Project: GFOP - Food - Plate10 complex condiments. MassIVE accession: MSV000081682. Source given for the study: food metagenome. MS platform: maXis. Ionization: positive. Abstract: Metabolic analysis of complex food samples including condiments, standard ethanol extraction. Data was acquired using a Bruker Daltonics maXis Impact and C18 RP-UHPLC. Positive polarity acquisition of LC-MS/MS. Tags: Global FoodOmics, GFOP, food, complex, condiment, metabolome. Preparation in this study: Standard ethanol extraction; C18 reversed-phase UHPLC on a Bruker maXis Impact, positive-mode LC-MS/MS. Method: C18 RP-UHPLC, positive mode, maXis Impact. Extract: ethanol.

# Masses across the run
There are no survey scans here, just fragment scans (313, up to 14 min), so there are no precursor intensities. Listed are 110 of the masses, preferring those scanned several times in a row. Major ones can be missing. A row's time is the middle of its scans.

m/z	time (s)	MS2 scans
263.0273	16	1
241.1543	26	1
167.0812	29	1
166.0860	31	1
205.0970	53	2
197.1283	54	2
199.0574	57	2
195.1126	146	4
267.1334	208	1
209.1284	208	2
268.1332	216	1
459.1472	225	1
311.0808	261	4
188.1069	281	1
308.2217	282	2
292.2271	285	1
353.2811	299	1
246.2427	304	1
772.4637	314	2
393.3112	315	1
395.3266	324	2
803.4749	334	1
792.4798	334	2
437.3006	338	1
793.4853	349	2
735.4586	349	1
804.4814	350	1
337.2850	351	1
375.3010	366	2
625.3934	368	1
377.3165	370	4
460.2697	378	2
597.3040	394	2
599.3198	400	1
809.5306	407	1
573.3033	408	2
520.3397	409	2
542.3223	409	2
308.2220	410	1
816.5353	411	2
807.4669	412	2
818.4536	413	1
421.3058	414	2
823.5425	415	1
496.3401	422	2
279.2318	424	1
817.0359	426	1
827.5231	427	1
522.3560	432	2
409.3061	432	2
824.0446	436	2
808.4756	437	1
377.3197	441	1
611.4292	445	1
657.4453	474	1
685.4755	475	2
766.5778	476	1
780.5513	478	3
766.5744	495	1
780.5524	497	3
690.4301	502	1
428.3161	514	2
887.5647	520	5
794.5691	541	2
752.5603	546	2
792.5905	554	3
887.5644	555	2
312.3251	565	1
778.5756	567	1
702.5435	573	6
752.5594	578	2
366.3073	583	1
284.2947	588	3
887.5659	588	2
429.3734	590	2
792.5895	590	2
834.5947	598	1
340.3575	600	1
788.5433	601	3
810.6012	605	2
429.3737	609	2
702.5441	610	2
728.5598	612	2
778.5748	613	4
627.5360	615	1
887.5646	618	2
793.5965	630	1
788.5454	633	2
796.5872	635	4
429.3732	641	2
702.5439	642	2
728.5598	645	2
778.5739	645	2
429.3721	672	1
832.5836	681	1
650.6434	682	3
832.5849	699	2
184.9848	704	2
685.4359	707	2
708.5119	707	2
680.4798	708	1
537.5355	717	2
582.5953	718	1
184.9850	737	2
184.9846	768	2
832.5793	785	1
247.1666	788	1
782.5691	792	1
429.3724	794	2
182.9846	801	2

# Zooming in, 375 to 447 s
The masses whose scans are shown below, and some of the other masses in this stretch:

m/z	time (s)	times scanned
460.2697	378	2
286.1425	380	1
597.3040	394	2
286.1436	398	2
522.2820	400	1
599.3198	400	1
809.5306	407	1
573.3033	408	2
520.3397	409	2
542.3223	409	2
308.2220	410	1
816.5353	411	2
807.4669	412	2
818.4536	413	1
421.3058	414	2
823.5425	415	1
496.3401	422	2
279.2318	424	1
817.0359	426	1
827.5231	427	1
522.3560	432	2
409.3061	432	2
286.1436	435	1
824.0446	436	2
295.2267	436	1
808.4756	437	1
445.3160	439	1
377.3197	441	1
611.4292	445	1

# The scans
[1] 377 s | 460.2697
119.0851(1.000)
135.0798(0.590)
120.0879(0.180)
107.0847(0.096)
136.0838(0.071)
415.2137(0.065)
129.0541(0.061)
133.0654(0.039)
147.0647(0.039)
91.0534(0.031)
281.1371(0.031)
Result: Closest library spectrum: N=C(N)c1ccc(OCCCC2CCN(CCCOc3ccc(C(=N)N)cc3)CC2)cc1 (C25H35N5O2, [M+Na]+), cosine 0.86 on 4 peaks; too weak to name it. No formula scored well. Fragments with one fitting formula: 119.0851 C9H11+, 107.0847 C8H11+.

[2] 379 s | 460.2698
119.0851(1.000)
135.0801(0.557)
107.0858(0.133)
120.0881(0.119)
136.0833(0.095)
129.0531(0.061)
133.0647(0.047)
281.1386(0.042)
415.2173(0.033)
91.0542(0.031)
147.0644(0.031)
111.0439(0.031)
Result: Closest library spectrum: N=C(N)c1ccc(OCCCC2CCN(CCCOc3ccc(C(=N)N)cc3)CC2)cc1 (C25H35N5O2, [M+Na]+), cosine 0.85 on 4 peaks; too weak to name it. No formula scored well. Fragments with one fitting formula: 119.0851 C9H11+, 107.0858 C8H11+.

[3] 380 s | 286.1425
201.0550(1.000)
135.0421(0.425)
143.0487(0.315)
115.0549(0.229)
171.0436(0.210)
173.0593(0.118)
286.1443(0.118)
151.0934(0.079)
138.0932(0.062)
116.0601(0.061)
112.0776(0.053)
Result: [M+H]+ of Piperine (C17H19NO3); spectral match. O=C(C=CC=Cc1ccc2c(c1)OCO2)N1CCCCC1. Class: Alkaloids and derivatives.
Peaks: 115.0549 = C9H7+; 143.0487 = C10H7O+; 171.0436 = C11H7O2+; 173.0593 = C11H9O2+; 201.0550 = C12H9O3+ (loss of C5H11N); 286.1443 = precursor

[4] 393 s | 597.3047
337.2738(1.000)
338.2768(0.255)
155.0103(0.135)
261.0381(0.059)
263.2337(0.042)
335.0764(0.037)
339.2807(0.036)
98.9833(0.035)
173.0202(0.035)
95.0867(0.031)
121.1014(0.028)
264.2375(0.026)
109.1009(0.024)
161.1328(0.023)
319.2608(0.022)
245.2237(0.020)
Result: A weak lead: LPI 18:2, C27H49O12P, [M+H]+. Confidence 0.67.
Peaks: 155.0103 = C3H8O5P+; 337.2738 = C21H37O3+

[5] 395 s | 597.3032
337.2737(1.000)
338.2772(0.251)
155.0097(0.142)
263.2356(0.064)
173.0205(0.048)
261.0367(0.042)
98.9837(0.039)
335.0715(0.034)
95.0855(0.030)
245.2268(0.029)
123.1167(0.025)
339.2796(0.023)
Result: A weak lead: LPI 18:2, C27H49O12P, [M+H]+. Confidence 0.67.
Peaks: 155.0097 = C3H8O5P+; 173.0205 = C3H10O6P+; 261.0367 = C6H14O9P+; 263.2356 = C18H31O+; 337.2737 = C21H37O3+

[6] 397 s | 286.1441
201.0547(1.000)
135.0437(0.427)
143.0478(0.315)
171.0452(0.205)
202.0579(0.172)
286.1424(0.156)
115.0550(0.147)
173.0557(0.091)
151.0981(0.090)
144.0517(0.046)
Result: Neutral formula C17H19NO3 ([M+H]+); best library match Piperine, SMILES O=C(C=CC=Cc1ccc2c(c1)OCO2)N1CCCCC1. Class: Alkaloids and derivatives.
Peaks: 115.0550 = C9H7+; 135.0437 = C8H7O2+; 201.0547 = C12H9O3+ (loss of C5H11N); 286.1424 = precursor

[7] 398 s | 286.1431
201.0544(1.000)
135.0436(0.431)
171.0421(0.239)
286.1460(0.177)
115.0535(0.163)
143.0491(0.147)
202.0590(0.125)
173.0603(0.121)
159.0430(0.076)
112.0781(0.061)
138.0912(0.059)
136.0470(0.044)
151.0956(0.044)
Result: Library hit: Piperine; C17H19NO3; [M+H]+; C(=CC=Cc1ccc2c(c1)OCO2)C(=O)N1CCCCC1.
Peaks: 115.0535 = C9H7+; 135.0436 = C8H7O2+; 143.0491 = C10H7O+; 159.0430 = C10H7O2+; 173.0603 = C11H9O2+; 201.0544 = C12H9O3+ (loss of C5H11N); 286.1460 = precursor

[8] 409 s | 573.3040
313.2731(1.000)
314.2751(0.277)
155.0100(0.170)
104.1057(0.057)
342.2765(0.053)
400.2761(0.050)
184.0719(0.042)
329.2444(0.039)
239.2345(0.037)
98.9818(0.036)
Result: Probably LPI 16:0, C25H49O12P, as [M+H]+. Confidence 0.88.
Peaks: 155.0100 = C3H8O5P+; 313.2731 = C19H37O3+

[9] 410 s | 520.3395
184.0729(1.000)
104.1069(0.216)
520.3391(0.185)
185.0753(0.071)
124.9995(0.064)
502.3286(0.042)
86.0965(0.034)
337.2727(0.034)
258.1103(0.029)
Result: Fragments are those of a lysophosphatidylcholine. Mass fits LPC 18:2, C26H50NO7P, as [M+H]+.
Peaks: 104.1069 = C5H14NO+; 124.9995 = C2H6O4P+; 184.0729 = C5H15NO4P+; 502.3286 = C26H49NO6P+ (loss of H2O); 520.3391 = precursor

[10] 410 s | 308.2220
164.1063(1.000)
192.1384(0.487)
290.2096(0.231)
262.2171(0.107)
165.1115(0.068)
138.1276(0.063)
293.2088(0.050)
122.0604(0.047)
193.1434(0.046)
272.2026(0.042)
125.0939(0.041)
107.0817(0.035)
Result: C18H30NO3+; most likely C18H29NO3 as [M+H]+. No structure assigned. Confidence 0.99.
Possible structures for C18H29NO3 [M+H]+ (probability): CCCCCc1ccc(C(=O)CCCCCCCC(=O)O)[nH]1 (in silico): 0.15; other: 0.85
Peaks: 122.0604 = C7H8NO+; 138.1276 = C9H16N+; 164.1063 = C10H14NO+; 192.1384 = C12H18NO+; 262.2171 = C17H28NO+ (loss of CH2O2); 290.2096 = C18H28NO2+ (loss of H2O)

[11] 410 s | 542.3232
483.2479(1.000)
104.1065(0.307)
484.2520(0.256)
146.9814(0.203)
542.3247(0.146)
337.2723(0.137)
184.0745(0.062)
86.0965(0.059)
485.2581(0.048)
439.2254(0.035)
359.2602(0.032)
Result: Comes out with scan 9, and together they fit one molecule, C26H50NO7P, as [M+H]+ there and [M+Na]+ here. The ion is then C26H50NNaO7P+.
Peaks: 86.0965 = C5H12N+; 104.1065 = C5H14NO+; 146.9814 = C2H5NaO4P+; 483.2479 = C23H41NaO7P+ (loss of C3H9N); 542.3247 = precursor

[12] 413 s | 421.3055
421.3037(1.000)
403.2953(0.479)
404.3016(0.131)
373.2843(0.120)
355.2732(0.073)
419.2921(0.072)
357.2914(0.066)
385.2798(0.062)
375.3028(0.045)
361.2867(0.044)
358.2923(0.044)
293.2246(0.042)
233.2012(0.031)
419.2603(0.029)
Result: Formula C24H40N2O4 ([M+H]+), rings plus double bonds: 6. No structure assigned.
Peaks: 233.2012 = C15H25N2+; 293.2246 = C22H29+; 355.2732 = C23H35N2O+; 357.2914 = C23H37N2O+ (loss of CH2O2 + H2O); 373.2843 = C23H37N2O2+ (loss of CH4O2); 403.2953 = C24H39N2O3+ (loss of H2O); 421.3037 = precursor

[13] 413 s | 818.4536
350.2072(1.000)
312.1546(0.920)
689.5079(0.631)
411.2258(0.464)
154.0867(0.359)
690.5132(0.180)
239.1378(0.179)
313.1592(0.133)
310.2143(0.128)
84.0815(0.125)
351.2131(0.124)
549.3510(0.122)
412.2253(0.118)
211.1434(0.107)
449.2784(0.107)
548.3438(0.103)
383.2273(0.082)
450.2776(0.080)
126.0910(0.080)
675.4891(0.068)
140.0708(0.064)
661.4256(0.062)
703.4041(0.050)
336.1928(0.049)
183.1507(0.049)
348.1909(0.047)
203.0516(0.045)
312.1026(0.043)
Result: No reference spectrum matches. No formula scored well. Fragments with one fitting formula: 154.0867 C8H12NO2+, 140.0708 C7H10NO2+, 84.0815 C5H10N+.

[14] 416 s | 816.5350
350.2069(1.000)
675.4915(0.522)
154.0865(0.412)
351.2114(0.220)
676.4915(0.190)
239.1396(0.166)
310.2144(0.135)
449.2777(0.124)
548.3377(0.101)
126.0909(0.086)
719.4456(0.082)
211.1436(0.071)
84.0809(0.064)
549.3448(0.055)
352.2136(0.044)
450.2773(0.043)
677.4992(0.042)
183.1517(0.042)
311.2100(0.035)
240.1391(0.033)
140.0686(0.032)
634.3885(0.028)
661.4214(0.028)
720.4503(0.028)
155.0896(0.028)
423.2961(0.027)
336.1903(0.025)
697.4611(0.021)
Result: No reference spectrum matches. No formula scored well. Fragments with one fitting formula: 154.0865 C8H12NO2+, 84.0809 C5H10N+.

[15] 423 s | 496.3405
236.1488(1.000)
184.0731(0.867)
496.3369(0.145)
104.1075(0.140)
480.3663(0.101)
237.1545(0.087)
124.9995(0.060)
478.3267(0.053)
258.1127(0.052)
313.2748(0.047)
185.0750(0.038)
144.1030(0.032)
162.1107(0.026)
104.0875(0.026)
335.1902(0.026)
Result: Level 3: LPC 16:0 | C24H50NO7P | [M+H]+.
Peaks: 104.1075 = C5H14NO+; 124.9995 = C2H6O4P+; 184.0731 = C5H15NO4P+; 313.2748 = C19H37O3+; 478.3267 = C24H49NO6P+ (loss of H2O); 496.3369 = precursor

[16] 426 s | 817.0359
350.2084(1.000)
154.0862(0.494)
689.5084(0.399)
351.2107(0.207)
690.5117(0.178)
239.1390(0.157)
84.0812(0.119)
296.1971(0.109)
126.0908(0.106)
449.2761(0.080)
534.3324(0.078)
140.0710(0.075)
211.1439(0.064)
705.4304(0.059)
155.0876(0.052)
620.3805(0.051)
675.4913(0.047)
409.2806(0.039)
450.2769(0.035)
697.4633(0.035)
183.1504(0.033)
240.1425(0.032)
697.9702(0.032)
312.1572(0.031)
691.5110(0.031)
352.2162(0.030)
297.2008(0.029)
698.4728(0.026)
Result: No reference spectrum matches. No formula scored well. Fragments with one fitting formula: 140.0710 C7H10NO2+, 84.0812 C5H10N+.

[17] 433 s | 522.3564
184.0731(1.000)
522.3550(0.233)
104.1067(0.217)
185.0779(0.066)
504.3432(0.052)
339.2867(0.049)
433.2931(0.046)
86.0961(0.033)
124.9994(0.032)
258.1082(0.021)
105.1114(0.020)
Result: Level 3: LPC 18:1 | C26H52NO7P | [M+H]+.
Peaks: 104.1067 = C5H14NO+; 184.0731 = C5H15NO4P+; 339.2867 = C21H39O3+; 504.3432 = C26H51NO6P+ (loss of H2O); 522.3550 = precursor

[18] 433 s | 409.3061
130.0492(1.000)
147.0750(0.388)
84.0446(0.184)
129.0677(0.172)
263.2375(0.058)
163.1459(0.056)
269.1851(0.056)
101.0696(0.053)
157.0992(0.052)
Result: A weak lead: FA 18:2 amide of glutamine, C23H40N2O4, [M+H]+. Confidence 0.52.
Peaks: 84.0446 = C4H6NO+; 130.0492 = C5H8NO3+; 263.2375 = C18H31O+; 269.1851 = C14H25N2O3+

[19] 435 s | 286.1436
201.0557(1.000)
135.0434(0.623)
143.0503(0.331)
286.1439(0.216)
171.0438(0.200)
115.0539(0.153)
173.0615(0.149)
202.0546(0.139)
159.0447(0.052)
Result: [M+H]+ of Piperine (C17H19NO3); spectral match. O=C(C=CC=Cc1ccc2c(c1)OCO2)N1CCCCC1.
Peaks: 115.0539 = C9H7+; 135.0434 = C8H7O2+; 159.0447 = C10H7O2+; 171.0438 = C11H7O2+; 286.1439 = precursor

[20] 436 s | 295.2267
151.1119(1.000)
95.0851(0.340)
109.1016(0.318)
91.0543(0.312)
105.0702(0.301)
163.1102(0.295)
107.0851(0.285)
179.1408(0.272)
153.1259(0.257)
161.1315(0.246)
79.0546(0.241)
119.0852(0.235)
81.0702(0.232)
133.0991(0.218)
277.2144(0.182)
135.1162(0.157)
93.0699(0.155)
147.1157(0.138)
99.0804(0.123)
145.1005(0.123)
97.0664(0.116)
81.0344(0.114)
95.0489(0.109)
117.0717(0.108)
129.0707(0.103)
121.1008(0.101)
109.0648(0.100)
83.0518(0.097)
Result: The ion is C18H31O3+. Confidence 1.00.
Peaks: 79.0546 = C6H7+; 81.0702 = C6H9+; 91.0543 = C7H7+; 93.0699 = C7H9+; 95.0489 = C6H7O+; 95.0851 = C7H11+; 99.0804 = C6H11O+; 105.0702 = C8H9+; 107.0851 = C8H11+; 109.0648 = C7H9O+; 109.1016 = C8H13+; 119.0852 = C9H11+; 121.1008 = C9H13+; 135.1162 = C10H15+; 145.1005 = C11H13+; 147.1157 = C11H15+; 151.1119 = C10H15O+; 161.1315 = C12H17+; 277.2144 = C18H29O2+ (loss of H2O)

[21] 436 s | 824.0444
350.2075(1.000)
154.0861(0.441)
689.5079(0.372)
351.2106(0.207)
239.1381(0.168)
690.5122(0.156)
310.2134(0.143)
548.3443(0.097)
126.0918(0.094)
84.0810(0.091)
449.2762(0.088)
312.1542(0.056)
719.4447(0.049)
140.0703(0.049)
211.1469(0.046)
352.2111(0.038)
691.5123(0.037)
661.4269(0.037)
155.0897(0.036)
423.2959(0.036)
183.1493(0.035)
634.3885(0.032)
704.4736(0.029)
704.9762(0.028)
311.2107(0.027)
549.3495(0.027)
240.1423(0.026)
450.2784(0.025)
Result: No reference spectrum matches. No formula scored well. Fragments with one fitting formula: 126.0918 C7H12NO+, 84.0810 C5H10N+.

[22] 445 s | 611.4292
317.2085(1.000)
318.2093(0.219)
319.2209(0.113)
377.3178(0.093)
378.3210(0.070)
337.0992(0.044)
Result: Best ion formula, uncertain: C36H60NaO6+. Confidence 0.72.

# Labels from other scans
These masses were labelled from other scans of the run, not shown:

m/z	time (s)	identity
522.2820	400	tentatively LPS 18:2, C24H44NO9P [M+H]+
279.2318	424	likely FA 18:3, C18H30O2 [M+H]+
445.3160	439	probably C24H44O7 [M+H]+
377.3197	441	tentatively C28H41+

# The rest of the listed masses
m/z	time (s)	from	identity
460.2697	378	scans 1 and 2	unknown
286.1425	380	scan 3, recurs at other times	putatively Piperine, C17H19NO3 [M+H]+ (perhaps background, or a peak's tail)
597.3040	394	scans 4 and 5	tentatively LPI 18:2, C27H49O12P [M+H]+
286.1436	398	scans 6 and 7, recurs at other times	putatively Piperine, C17H19NO3 [M+H]+ (perhaps background, or a peak's tail)
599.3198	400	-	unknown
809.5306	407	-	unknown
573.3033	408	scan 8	likely LPI 16:0, C25H49O12P [M+H]+
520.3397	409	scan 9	LPC 18:2, C26H50NO7P [M+H]+
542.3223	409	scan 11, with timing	probably [M+Na]+ of the molecule that gives 520.3397 (LPC 18:2)
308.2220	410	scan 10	probably C18H29NO3 [M+H]+
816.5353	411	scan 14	unknown
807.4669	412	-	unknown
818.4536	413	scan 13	unknown
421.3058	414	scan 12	probably C24H40N2O4 [M+H]+
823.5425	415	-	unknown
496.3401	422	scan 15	LPC 16:0, C24H50NO7P [M+H]+
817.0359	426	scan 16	unknown
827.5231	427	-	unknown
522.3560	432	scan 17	LPC 18:1, C26H52NO7P [M+H]+
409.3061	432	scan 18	tentatively FA 18:2 amide of glutamine, C23H40N2O4 [M+H]+
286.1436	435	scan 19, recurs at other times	putatively Piperine, C17H19NO3 [M+H]+ (perhaps background, or a peak's tail)
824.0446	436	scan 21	unknown
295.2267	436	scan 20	C18H31O3+
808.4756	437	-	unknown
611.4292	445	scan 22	tentatively C36H60NaO6+

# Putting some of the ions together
- At 409 s, 2 masses probably come from one molecule, LPC 18:2 (C26H50NO7P): 520.3397 [M+H]+ and 542.3223 [M+Na]+.